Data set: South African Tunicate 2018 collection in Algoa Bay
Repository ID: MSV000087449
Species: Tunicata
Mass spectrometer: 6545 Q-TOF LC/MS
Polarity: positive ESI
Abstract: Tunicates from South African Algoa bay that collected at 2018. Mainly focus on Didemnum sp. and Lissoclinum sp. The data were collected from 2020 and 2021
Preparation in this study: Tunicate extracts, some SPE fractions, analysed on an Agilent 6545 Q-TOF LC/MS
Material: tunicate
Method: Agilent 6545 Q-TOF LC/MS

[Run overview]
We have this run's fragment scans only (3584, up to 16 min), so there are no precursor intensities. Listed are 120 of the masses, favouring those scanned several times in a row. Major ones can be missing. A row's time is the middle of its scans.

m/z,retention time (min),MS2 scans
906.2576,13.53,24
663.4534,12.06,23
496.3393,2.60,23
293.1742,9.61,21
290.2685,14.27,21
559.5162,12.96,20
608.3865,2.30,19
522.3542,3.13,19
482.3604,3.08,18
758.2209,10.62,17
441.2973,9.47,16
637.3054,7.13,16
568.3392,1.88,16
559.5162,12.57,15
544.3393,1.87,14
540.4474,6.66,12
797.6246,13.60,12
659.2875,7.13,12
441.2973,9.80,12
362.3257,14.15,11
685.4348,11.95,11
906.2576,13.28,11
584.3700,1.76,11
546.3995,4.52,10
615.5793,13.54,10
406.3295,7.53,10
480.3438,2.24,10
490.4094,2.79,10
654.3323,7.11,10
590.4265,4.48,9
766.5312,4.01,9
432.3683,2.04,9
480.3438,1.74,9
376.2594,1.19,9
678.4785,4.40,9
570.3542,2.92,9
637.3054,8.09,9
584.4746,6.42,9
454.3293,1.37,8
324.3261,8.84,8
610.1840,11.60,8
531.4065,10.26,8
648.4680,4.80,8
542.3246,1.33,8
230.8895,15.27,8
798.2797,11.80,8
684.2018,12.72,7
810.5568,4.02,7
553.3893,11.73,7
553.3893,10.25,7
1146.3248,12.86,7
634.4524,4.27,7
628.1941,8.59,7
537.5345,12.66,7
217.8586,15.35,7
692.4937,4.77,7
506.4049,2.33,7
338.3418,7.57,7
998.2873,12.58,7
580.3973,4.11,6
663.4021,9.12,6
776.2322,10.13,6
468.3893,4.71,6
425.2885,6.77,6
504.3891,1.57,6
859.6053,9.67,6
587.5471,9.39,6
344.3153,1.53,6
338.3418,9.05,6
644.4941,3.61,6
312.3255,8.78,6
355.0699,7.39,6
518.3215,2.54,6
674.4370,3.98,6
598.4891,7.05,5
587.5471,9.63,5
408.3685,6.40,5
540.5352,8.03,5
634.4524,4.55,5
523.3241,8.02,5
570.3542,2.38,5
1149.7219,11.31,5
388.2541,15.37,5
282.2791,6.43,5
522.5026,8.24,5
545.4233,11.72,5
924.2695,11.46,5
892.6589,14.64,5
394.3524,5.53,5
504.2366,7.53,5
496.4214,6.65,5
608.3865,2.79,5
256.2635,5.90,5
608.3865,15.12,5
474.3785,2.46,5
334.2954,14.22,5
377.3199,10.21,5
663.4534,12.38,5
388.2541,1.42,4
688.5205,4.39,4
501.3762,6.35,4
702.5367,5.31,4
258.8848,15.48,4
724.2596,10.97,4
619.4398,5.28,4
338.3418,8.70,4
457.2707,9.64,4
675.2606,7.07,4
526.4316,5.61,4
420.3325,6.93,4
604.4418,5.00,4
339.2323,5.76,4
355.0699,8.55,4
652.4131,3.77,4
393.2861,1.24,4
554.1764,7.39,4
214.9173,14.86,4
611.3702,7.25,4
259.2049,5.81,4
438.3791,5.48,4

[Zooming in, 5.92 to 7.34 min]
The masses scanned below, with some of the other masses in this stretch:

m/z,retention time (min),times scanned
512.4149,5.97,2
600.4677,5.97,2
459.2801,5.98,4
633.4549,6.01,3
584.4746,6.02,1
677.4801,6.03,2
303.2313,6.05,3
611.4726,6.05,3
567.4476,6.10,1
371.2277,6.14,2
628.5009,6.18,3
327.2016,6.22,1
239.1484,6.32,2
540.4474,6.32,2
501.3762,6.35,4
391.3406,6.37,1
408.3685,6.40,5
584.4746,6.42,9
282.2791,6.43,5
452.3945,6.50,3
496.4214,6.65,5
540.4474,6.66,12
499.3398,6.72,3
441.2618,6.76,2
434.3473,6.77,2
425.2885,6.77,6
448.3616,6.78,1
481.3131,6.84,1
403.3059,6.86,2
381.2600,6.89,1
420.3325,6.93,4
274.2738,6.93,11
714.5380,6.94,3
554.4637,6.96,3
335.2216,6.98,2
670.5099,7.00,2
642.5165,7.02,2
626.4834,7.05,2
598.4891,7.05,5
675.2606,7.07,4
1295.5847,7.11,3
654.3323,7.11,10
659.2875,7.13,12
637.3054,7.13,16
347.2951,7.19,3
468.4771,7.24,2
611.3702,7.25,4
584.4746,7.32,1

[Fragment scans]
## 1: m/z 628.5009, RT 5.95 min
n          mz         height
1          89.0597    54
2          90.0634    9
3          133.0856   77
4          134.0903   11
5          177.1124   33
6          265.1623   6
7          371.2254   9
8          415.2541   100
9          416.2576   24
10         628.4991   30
C32H70NO10+; most likely C32H66O10 as [M+NH4]+. No structure assigned. Confidence 0.77. Likely class: Organooxygen compounds.
Annotated peaks: m/z 89.0597 C4H9O2+; m/z 133.0856 C6H13O3+; m/z 177.1124 C8H17O4+; m/z 371.2254 C16H35O9+; m/z 415.2541 C18H39O10+; m/z 628.4991 C32H70NO10+ precursor
Ranked candidates for C32H66O10 [M+NH4]+: CCCCCCCCCCCCCCOCCOCCOCCOCCOCCOCCOCCOCCOCCO (29%); CCCCCCCCCCCCC(C)OCCOCCOCCOCCOCCOCCOCCOCCOCCO (in silico) (4%); other (67%)

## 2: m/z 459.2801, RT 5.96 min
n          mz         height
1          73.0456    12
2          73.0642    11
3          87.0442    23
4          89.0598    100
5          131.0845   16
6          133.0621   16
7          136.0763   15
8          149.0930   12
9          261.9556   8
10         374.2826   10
Likely decaethylene glycol, OCCOCCOCCOCCOCCOCCOCCOCCOCCOCCO (C20H42O11, [M+H]+). Confidence 0.83.
Annotated peaks: m/z 73.0642 C4H9O+; m/z 87.0442 C4H7O2+; m/z 89.0598 C4H9O2+ (*CCOCCO); m/z 131.0845 C10H11+
Ranked candidates for C20H42O11 [M+H]+: decaethylene glycol, OCCOCCOCCOCCOCCOCCOCCOCCOCCOCCO (83%); other (17%)

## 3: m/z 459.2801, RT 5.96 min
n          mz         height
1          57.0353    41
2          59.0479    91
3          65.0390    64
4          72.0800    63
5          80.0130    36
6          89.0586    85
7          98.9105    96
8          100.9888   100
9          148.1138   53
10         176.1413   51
Tentative composition C20H43O11+. This scan alone may not settle the call. Much of the strong signal is not assigned to this ion.

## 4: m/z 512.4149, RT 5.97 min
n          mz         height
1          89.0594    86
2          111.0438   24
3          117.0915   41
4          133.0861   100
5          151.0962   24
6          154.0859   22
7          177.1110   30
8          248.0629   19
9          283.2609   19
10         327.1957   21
Tentative composition C26H58NO8+. Confidence 0.74.
Annotated peaks: m/z 89.0594 C4H9O2+; m/z 111.0438 C6H7O2+; m/z 117.0915 C6H13O2+; m/z 133.0861 C6H13O3+; m/z 151.0962 C6H15O4+; m/z 154.0859 C8H12NO2+; m/z 177.1110 C8H17O4+

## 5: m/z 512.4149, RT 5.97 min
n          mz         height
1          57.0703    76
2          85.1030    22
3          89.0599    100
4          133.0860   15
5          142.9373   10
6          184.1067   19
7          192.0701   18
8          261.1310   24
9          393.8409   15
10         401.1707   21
[M+NH4]+ of C26H54O8; a weak lead is Dodecylheptaglycol, CCCCCCCCCCCCOCCOCCOCCOCCOCCOCCOCCO or something close to it. Confidence 0.58.
Annotated peaks: m/z 57.0703 C4H9+; m/z 89.0599 C4H9O2+; m/z 133.0860 C6H13O3+

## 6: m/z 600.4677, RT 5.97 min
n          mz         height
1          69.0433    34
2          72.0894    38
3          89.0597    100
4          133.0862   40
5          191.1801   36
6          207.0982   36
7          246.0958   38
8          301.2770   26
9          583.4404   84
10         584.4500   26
The ion is C30H66NO10+. Confidence 1.00. Likely class: Organooxygen compounds.
Annotated peaks: m/z 89.0597 C4H9O2+; m/z 133.0862 C6H13O3+; m/z 191.1801 C14H23+; m/z 246.0958 C10H16NO6+; m/z 301.2770 C21H35N+•; m/z 583.4404 C30H63O10+ (loss of NH3)

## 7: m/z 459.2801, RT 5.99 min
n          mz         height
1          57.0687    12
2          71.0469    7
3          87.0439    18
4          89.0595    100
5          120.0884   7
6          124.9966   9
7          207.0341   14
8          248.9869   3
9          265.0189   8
Likely decaethylene glycol, OCCOCCOCCOCCOCCOCCOCCOCCOCCOCCO (C20H42O11, [M+H]+). Confidence 0.83.
Annotated peaks: m/z 87.0439 C4H7O2+; m/z 89.0595 C4H9O2+ (*CCOCCO)
Ranked candidates for C20H42O11 [M+H]+: decaethylene glycol, OCCOCCOCCOCCOCCOCCOCCOCCOCCOCCO (83%); other (17%)

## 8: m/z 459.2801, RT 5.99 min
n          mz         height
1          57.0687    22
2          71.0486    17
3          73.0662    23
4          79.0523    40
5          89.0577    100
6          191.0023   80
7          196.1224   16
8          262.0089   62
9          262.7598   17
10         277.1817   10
Tentative composition C20H43O11+. Much of the strong signal is not assigned to this ion.

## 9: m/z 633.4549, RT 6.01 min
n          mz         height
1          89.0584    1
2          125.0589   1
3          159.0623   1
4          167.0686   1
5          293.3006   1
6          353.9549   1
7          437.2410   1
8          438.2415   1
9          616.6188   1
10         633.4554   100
The ion is C32H66NaO10+. Another ion of the same compound would help confirm this.

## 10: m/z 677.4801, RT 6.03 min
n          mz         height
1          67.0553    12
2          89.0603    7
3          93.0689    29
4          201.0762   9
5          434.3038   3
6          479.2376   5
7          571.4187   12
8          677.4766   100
C34H70NaO11+; most likely C34H70O11 as [M+Na]+. No structure assigned. Confidence 0.78. Likely class: Organooxygen compounds. Another ion of the same compound would help confirm this.
Annotated peaks: m/z 89.0603 C4H9O2+; m/z 93.0689 C7H9+; m/z 201.0762 C9H13O5+; m/z 677.4766 C34H70NaO11+ precursor

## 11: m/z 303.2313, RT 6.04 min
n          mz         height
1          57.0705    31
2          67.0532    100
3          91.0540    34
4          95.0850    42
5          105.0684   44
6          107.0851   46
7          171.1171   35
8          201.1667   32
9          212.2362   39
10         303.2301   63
The ion is C20H31O2+. Confidence 0.99.
Annotated peaks: m/z 57.0705 C4H9+; m/z 67.0532 C5H7+; m/z 91.0540 C7H7+; m/z 95.0850 C7H11+; m/z 107.0851 C8H11+; m/z 171.1171 C13H15+; m/z 303.2301 C20H31O2+ precursor

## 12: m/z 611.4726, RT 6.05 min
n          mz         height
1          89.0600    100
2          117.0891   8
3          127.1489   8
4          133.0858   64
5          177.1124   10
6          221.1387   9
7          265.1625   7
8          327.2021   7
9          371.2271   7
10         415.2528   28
C32H67O10+; most likely C32H66O10 as [M+H]+. No structure assigned. Confidence 0.91. Likely class: Organooxygen compounds.
Annotated peaks: m/z 89.0600 C4H9O2+; m/z 127.1489 C9H19+; m/z 133.0858 C6H13O3+; m/z 177.1124 C8H17O4+; m/z 221.1387 C10H21O5+; m/z 327.2021 C14H31O8+; m/z 371.2271 C16H35O9+; m/z 415.2528 C18H39O10+
Ranked candidates for C32H66O10 [M+H]+: CCCCCCCCCCCCCCOCCOCCOCCOCCOCCOCCOCCOCCOCCO (28%); other (72%)

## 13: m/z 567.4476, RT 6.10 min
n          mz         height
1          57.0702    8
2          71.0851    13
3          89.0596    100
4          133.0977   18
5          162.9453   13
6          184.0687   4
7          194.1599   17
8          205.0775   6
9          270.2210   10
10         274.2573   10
Tentative composition C30H63O9+. Confidence 0.57.
Annotated peaks: m/z 57.0702 C4H9+; m/z 71.0851 C5H11+; m/z 89.0596 C4H9O2+
Ranked candidates for C30H62O9 [M+H]+: CCCCCCCCCCCCCCOCCOCCOCCOCCOCCOCCOCCOCCO (30%); other (70%)

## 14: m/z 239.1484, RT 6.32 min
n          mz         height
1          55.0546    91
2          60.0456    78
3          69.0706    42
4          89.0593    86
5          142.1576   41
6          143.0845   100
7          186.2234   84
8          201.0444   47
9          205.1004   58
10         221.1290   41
By mass alone: 89.0593 C4H9O2+, 69.0706 C5H9+, 55.0546 C4H7+. Commonly read as 89.0593 (polyethylene glycol unit), though other structures fit.

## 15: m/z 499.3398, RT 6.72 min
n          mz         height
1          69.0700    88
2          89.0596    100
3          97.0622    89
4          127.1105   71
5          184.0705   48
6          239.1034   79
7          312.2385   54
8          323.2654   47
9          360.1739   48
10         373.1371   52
By mass alone: 89.0596 C4H9O2+, 69.0700 C5H9+. Commonly read as 89.0596 (polyethylene glycol unit), though other structures fit.

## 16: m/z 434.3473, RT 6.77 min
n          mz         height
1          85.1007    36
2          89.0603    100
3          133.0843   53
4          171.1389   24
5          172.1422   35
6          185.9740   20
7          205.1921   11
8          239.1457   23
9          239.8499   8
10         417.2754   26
Tentative composition C23H48NO6+.

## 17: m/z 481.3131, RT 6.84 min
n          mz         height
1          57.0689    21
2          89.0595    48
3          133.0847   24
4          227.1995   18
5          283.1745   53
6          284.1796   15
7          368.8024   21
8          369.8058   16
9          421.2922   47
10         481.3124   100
Mass differences fit C2H4O2 to 421.2922. By mass alone: 89.0595 C4H9O2+. Commonly read as 89.0595 (polyethylene glycol unit), though other structures fit.

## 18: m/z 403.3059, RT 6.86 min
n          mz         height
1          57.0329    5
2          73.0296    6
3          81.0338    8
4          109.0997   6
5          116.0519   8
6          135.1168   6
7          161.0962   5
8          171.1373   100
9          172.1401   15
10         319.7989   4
The ion is C22H43O6+. Confidence 0.98.
Annotated peaks: m/z 57.0329 C3H5O+; m/z 81.0338 C5H5O+; m/z 135.1168 C10H15+; m/z 161.0962 C11H13O+; m/z 171.1373 C10H19O2+

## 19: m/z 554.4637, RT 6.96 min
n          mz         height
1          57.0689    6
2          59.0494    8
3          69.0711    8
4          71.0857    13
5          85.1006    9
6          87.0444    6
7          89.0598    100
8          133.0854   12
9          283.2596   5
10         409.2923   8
[M+NH4]+ of C29H60O8; a weak lead is CCCCCCCCCCCCCCCOCCOCCOCCOCCOCCOCCOCCO or something close to it. Confidence 0.52.
Annotated peaks: m/z 57.0689 C4H9+; m/z 59.0494 C3H7O+; m/z 71.0857 C5H11+; m/z 85.1006 C6H13+; m/z 87.0444 C4H7O2+

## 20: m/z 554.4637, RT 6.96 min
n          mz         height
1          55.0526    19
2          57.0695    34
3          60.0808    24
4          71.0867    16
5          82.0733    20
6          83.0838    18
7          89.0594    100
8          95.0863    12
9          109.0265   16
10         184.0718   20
Tentative composition C29H64NO8+. Confidence 0.74.
Annotated peaks: m/z 57.0695 C4H9+; m/z 95.0863 C7H11+

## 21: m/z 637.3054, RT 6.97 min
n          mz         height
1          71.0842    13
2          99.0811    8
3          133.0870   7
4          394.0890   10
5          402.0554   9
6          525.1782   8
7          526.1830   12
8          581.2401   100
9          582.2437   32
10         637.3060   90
Mass differences fit C4H8 to 581.2401. By mass alone: 99.0811 C6H11O+.

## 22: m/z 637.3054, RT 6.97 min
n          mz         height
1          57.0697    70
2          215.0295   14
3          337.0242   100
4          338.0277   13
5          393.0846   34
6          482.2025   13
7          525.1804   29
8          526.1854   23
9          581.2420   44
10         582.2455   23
Tentative composition C23H46N6NaO13+. This scan alone may not settle the call. Confidence 0.85.
Annotated peaks: m/z 57.0697 C4H9+; m/z 482.2025 C21H30N4O9+•

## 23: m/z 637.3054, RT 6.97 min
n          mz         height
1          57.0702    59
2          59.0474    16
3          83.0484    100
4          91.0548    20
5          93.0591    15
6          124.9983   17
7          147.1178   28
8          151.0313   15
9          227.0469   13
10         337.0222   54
[M+Na]+ of C23H46N6O13; a weak lead is Neomycin, NCC1OC(OC2C(CO)OC(OC3C(O)C(N)CC(N)C3OC3OC(CN)C(O)C(O)C3N)C2O)C(N)C(O)C1O or something close to it. This scan alone may not settle the call. Confidence 0.56.
Annotated peaks: m/z 57.0702 C4H9+; m/z 83.0484 C5H7O+; m/z 91.0548 C7H7+; m/z 124.9983 C4HN2O3+

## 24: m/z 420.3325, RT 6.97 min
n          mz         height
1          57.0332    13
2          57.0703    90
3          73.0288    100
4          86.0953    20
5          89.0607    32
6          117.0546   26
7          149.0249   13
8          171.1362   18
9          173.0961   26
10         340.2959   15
Likely Span 40, CCCCCCCCCCCCCCCC(=O)OCC(O)C1OCC(O)C1O or a close isomer (C22H42O6, [M+NH4]+). Confidence 0.87. Likely class: Fatty Acyls.
Annotated peaks: m/z 57.0332 C3H5O+; m/z 57.0703 C4H9+; m/z 73.0288 C3H5O2+; m/z 117.0546 C5H9O3+; m/z 173.0961 C12H13O+

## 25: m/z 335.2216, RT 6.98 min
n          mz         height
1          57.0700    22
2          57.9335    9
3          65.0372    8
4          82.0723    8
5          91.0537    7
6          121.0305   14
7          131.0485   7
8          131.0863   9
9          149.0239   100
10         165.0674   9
C20H31O4+; most likely C20H30O4 as [M+H]+. No structure assigned. Confidence 0.83.
Annotated peaks: m/z 57.0700 C4H9+; m/z 91.0537 C7H7+; m/z 131.0485 C9H7O+; m/z 131.0863 C10H11+; m/z 149.0239 C8H5O3+

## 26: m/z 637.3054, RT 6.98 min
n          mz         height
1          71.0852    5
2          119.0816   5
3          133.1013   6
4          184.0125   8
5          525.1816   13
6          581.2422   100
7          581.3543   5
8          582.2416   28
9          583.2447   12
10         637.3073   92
Mass differences fit C4H8 to 581.2422. By mass alone: 133.1013 C10H13+.

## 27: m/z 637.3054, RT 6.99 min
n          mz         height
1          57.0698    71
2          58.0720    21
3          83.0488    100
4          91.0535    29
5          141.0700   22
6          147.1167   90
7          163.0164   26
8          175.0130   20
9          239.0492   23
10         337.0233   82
[M+Na]+ of C23H46N6O13; a weak lead is Neomycin, NCC1OC(OC2C(CO)OC(OC3C(O)C(N)CC(N)C3OC3OC(CN)C(O)C(O)C3N)C2O)C(N)C(O)C1O or something close to it. This scan alone may not settle the call. Confidence 0.55.
Annotated peaks: m/z 57.0698 C4H9+; m/z 83.0488 C5H7O+; m/z 91.0535 C7H7+; m/z 141.0700 C11H9+; m/z 147.1167 C11H15+

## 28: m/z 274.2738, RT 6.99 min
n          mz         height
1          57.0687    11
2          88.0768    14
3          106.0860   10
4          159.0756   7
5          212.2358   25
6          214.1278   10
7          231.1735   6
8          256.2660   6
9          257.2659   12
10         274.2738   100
C16H36NO2+; most likely C16H35NO2 as [M+H]+. No structure assigned.

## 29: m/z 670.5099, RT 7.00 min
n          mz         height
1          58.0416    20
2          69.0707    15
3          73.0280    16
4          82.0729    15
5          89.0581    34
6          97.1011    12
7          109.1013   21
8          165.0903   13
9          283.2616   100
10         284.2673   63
Tentative composition C34H72NO11+. Confidence 0.55.
Annotated peaks: m/z 69.0707 C5H9+; m/z 73.0280 C3H5O2+; m/z 97.1011 C7H13+; m/z 109.1013 C8H13+; m/z 165.0903 C10H13O2+; m/z 283.2616 C18H35O2+

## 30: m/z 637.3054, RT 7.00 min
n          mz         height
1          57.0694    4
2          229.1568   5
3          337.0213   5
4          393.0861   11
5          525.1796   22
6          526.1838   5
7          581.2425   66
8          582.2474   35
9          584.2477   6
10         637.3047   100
Tentative composition C23H46N6NaO13+. This scan alone may not settle the call.

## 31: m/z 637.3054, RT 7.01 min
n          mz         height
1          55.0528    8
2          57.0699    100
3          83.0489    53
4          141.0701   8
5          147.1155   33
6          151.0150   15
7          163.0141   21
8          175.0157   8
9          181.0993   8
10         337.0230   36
[M+Na]+ of C23H46N6O13; a weak lead is Neomycin, NCC1OC(OC2C(CO)OC(OC3C(O)C(N)CC(N)C3OC3OC(CN)C(O)C(O)C3N)C2O)C(N)C(O)C1O or something close to it. This scan alone may not settle the call. Confidence 0.54.
Annotated peaks: m/z 57.0699 C4H9+; m/z 83.0489 C5H7O+; m/z 141.0701 C11H9+

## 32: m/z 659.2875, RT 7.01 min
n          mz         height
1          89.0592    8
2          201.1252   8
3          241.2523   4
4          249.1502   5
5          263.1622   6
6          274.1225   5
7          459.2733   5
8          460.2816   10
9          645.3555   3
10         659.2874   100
Elutes with scan 23, and the two masses fit one molecule, C23H46N6O13, as [M+Na]+ there and [M+2Na-H]+ here. From this scan alone: Tentative composition C33H50NaO8P2+. Another ion of the same compound would help confirm this. Confidence 0.73.
Annotated peaks: m/z 201.1252 C12H18NaO+; m/z 241.2523 C16H33O+; m/z 263.1622 C14H24NaO3+; m/z 659.2874 C33H50NaO8P2+ precursor

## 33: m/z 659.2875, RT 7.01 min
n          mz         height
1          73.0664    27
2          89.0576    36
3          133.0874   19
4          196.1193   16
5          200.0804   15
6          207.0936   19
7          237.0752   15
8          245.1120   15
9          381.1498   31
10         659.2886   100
Elutes with scan 23, and together they fit one molecule, C23H46N6O13, as [M+Na]+ there and [M+2Na-H]+ here. Without that clue: Tentative composition C33H50NaO8P2+. Another ion of the same compound would help confirm this.

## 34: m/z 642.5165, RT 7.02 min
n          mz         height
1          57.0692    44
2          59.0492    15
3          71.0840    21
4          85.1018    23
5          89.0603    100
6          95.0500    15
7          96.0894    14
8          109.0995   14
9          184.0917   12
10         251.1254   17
C33H72NO10+; most likely C33H68O10 as [M+NH4]+. No structure assigned. This scan alone may not settle the call. Confidence 0.84.
Annotated peaks: m/z 57.0692 C4H9+; m/z 59.0492 C3H7O+; m/z 85.1018 C6H13+; m/z 89.0603 C4H9O2+; m/z 95.0500 C6H7O+

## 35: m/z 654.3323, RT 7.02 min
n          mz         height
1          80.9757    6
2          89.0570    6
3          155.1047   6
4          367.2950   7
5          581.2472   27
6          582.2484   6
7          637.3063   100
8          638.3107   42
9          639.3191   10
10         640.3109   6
C33H54NO8P2+; most likely C33H50O8P2 as [M+NH4]+. No structure assigned. This scan alone may not settle the call. Confidence 0.70.
Annotated peaks: m/z 367.2950 C19H44O4P+; m/z 637.3063 C33H51O8P2+ (loss of NH3)
Ranked candidates for C33H50O8P2 [M+NH4]+: CC(C)(C)c1ccc(OP2(=O)OCC3(CO2)COP(=O)(Oc2ccc(C(C)(C)C)cc2C(C)(C)C)OC3)c(C(C)(C)C)c1 (29%); other (71%)

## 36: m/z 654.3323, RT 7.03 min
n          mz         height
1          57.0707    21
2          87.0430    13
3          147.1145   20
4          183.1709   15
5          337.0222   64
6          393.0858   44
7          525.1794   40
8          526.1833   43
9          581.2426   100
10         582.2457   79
C33H54NO8P2+; most likely C33H50O8P2 as [M+NH4]+. No structure assigned. Confidence 0.72.
Annotated peaks: m/z 57.0707 C4H9+; m/z 87.0430 C4H7O2+; m/z 337.0222 C11H15O8P2+; m/z 393.0858 C15H23O8P2+; m/z 525.1794 C25H35O8P2+; m/z 581.2426 C29H43O8P2+ (loss of C4H11N)
Ranked candidates for C33H50O8P2 [M+NH4]+: CC(C)(C)c1ccc(OP2(=O)OCC3(CO2)COP(=O)(Oc2ccc(C(C)(C)C)cc2C(C)(C)C)OC3)c(C(C)(C)C)c1 (46%); other (54%)

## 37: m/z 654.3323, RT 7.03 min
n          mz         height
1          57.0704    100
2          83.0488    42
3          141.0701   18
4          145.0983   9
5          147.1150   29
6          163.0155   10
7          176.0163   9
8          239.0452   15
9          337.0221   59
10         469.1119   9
C33H54NO8P2+; most likely C33H50O8P2 as [M+NH4]+. No structure assigned. Confidence 0.72.
Annotated peaks: m/z 57.0704 C4H9+; m/z 83.0488 C5H7O+; m/z 141.0701 C11H9+; m/z 163.0155 C5H8O4P+; m/z 239.0452 C4H17O7P2+; m/z 337.0221 C11H15O8P2+
Ranked candidates for C33H50O8P2 [M+NH4]+: CC(C)(C)c1ccc(OP2(=O)OCC3(CO2)COP(=O)(Oc2ccc(C(C)(C)C)cc2C(C)(C)C)OC3)c(C(C)(C)C)c1 (41%); other (59%)

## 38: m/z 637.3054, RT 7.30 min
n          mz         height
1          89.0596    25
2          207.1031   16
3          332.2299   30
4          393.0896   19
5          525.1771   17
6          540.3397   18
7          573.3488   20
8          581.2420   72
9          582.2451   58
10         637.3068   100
Mass differences fit C4H8 to 581.2420. By mass alone: 89.0596 C4H9O2+. Commonly read as 89.0596 (polyethylene glycol unit), though other structures fit.

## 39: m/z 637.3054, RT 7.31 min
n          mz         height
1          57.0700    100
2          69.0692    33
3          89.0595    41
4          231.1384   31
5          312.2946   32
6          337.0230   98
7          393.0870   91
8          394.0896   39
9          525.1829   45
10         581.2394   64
Tentative composition C23H46N6NaO13+. This scan alone may not settle the call. Confidence 0.77.
Annotated peaks: m/z 57.0700 C4H9+; m/z 69.0692 C5H9+; m/z 89.0595 C4H9O2+; m/z 231.1384 C15H19O2+; m/z 393.0870 C10H18N4NaO11+; m/z 581.2394 C19H38N6NaO13+ (loss of C4H8)

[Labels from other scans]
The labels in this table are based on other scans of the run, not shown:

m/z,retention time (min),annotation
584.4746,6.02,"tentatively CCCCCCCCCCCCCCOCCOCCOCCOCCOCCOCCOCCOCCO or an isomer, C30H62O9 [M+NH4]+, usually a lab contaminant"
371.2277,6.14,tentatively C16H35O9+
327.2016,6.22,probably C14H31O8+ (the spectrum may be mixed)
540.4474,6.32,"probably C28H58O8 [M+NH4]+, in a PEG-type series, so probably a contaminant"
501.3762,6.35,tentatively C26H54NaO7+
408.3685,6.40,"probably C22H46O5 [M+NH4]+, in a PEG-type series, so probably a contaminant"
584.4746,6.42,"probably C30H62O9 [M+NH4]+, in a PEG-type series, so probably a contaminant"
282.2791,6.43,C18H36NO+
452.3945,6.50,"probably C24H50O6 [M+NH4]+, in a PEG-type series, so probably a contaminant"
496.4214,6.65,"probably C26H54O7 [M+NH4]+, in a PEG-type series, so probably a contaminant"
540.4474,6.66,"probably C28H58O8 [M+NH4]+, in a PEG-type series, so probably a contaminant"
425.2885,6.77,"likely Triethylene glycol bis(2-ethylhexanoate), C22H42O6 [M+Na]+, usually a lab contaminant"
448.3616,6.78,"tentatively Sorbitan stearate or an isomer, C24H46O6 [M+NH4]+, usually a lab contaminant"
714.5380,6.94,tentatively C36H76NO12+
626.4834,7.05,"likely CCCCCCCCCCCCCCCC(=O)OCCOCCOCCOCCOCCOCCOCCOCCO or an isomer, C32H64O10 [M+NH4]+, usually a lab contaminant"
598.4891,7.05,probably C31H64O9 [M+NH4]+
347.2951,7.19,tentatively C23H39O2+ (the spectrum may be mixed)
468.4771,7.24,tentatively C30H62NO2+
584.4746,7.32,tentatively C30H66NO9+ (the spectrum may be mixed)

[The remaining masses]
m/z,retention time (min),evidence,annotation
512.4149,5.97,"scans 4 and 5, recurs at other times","tentatively Dodecylheptaglycol or an isomer, C26H54O8 [M+NH4]+, usually a lab contaminant (perhaps background, or a peak's tail)"
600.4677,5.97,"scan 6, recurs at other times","C30H66NO10+ (perhaps background, or a peak's tail)"
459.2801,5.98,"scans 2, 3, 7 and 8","likely decaethylene glycol, C20H42O11 [M+H]+, usually a lab contaminant"
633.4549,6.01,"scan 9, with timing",probably [M+Na]+ of the molecule that gives 611.4726 (C32H66O10)
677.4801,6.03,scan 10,probably C34H70O11 [M+Na]+
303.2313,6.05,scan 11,C20H31O2+
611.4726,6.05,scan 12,probably C32H66O10 [M+H]+
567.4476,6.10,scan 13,tentatively C30H63O9+
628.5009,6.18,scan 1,"probably C32H66O10 [M+NH4]+, in a PEG-type series, so probably a contaminant"
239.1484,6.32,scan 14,not assigned
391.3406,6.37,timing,"probably [M+H]+ of the molecule that gives 408.3685 (C22H46O5), in a PEG-type series, so probably a contaminant"
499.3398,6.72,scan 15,not assigned
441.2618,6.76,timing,"probably [M+K]+ of the molecule that gives 425.2885 (likely Triethylene glycol bis(2-ethylhexanoate)), usually a lab contaminant"
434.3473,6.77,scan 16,tentatively C23H48NO6+
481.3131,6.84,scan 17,not assigned
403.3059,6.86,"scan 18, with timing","probably [M+H]+ of the molecule that gives 420.3325 (likely Span 40 or an isomer), usually a lab contaminant"
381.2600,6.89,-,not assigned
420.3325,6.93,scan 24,"likely Span 40 or an isomer, C22H42O6 [M+NH4]+, usually a lab contaminant"
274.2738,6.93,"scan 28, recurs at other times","probably C16H35NO2 [M+H]+ (perhaps background, or a peak's tail)"
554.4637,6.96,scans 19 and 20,"tentatively CCCCCCCCCCCCCCCOCCOCCOCCOCCOCCOCCOCCO or an isomer, C29H60O8 [M+NH4]+, usually a lab contaminant"
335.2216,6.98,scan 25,probably C20H30O4 [M+H]+
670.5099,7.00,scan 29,tentatively C34H72NO11+
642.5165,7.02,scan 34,probably C33H68O10 [M+NH4]+
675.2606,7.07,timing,probably [M+K]+ of the molecule that gives 654.3323 (C33H50O8P2)
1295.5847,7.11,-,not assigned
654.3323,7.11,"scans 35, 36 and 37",probably C33H50O8P2 [M+NH4]+
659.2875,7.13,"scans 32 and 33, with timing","tentatively C33H50NaO8P2+, though it may just be [M+2Na-H]+ of the molecule that gives 637.3054 (tentatively Neomycin or an isomer)"
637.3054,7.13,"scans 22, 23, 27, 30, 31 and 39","tentatively Neomycin or an isomer, C23H46N6O13 [M+Na]+"
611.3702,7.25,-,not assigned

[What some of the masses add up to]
- At 6.05 min, 2 masses probably come from one molecule, C32H66O10: 611.4726 [M+H]+ and 633.4549 [M+Na]+.
- At 6.40 min, 2 masses probably come from one molecule, C22H46O5, in a PEG-type series, so probably a contaminant: 408.3685 [M+NH4]+ and 391.3406 [M+H]+.
- At 6.77 min, 2 masses probably come from one molecule, likely Triethylene glycol bis(2-ethylhexanoate) (C22H42O6), usually a lab contaminant: 425.2885 [M+Na]+ and 441.2618 [M+K]+.
- At 6.93 min, 2 masses probably come from one molecule, likely Span 40 or an isomer (C22H42O6), usually a lab contaminant: 420.3325 [M+NH4]+ and 403.3059 [M+H]+.
- At 7.11 min, 2 masses probably come from one molecule, C33H50O8P2: 654.3323 [M+NH4]+ and 675.2606 [M+K]+.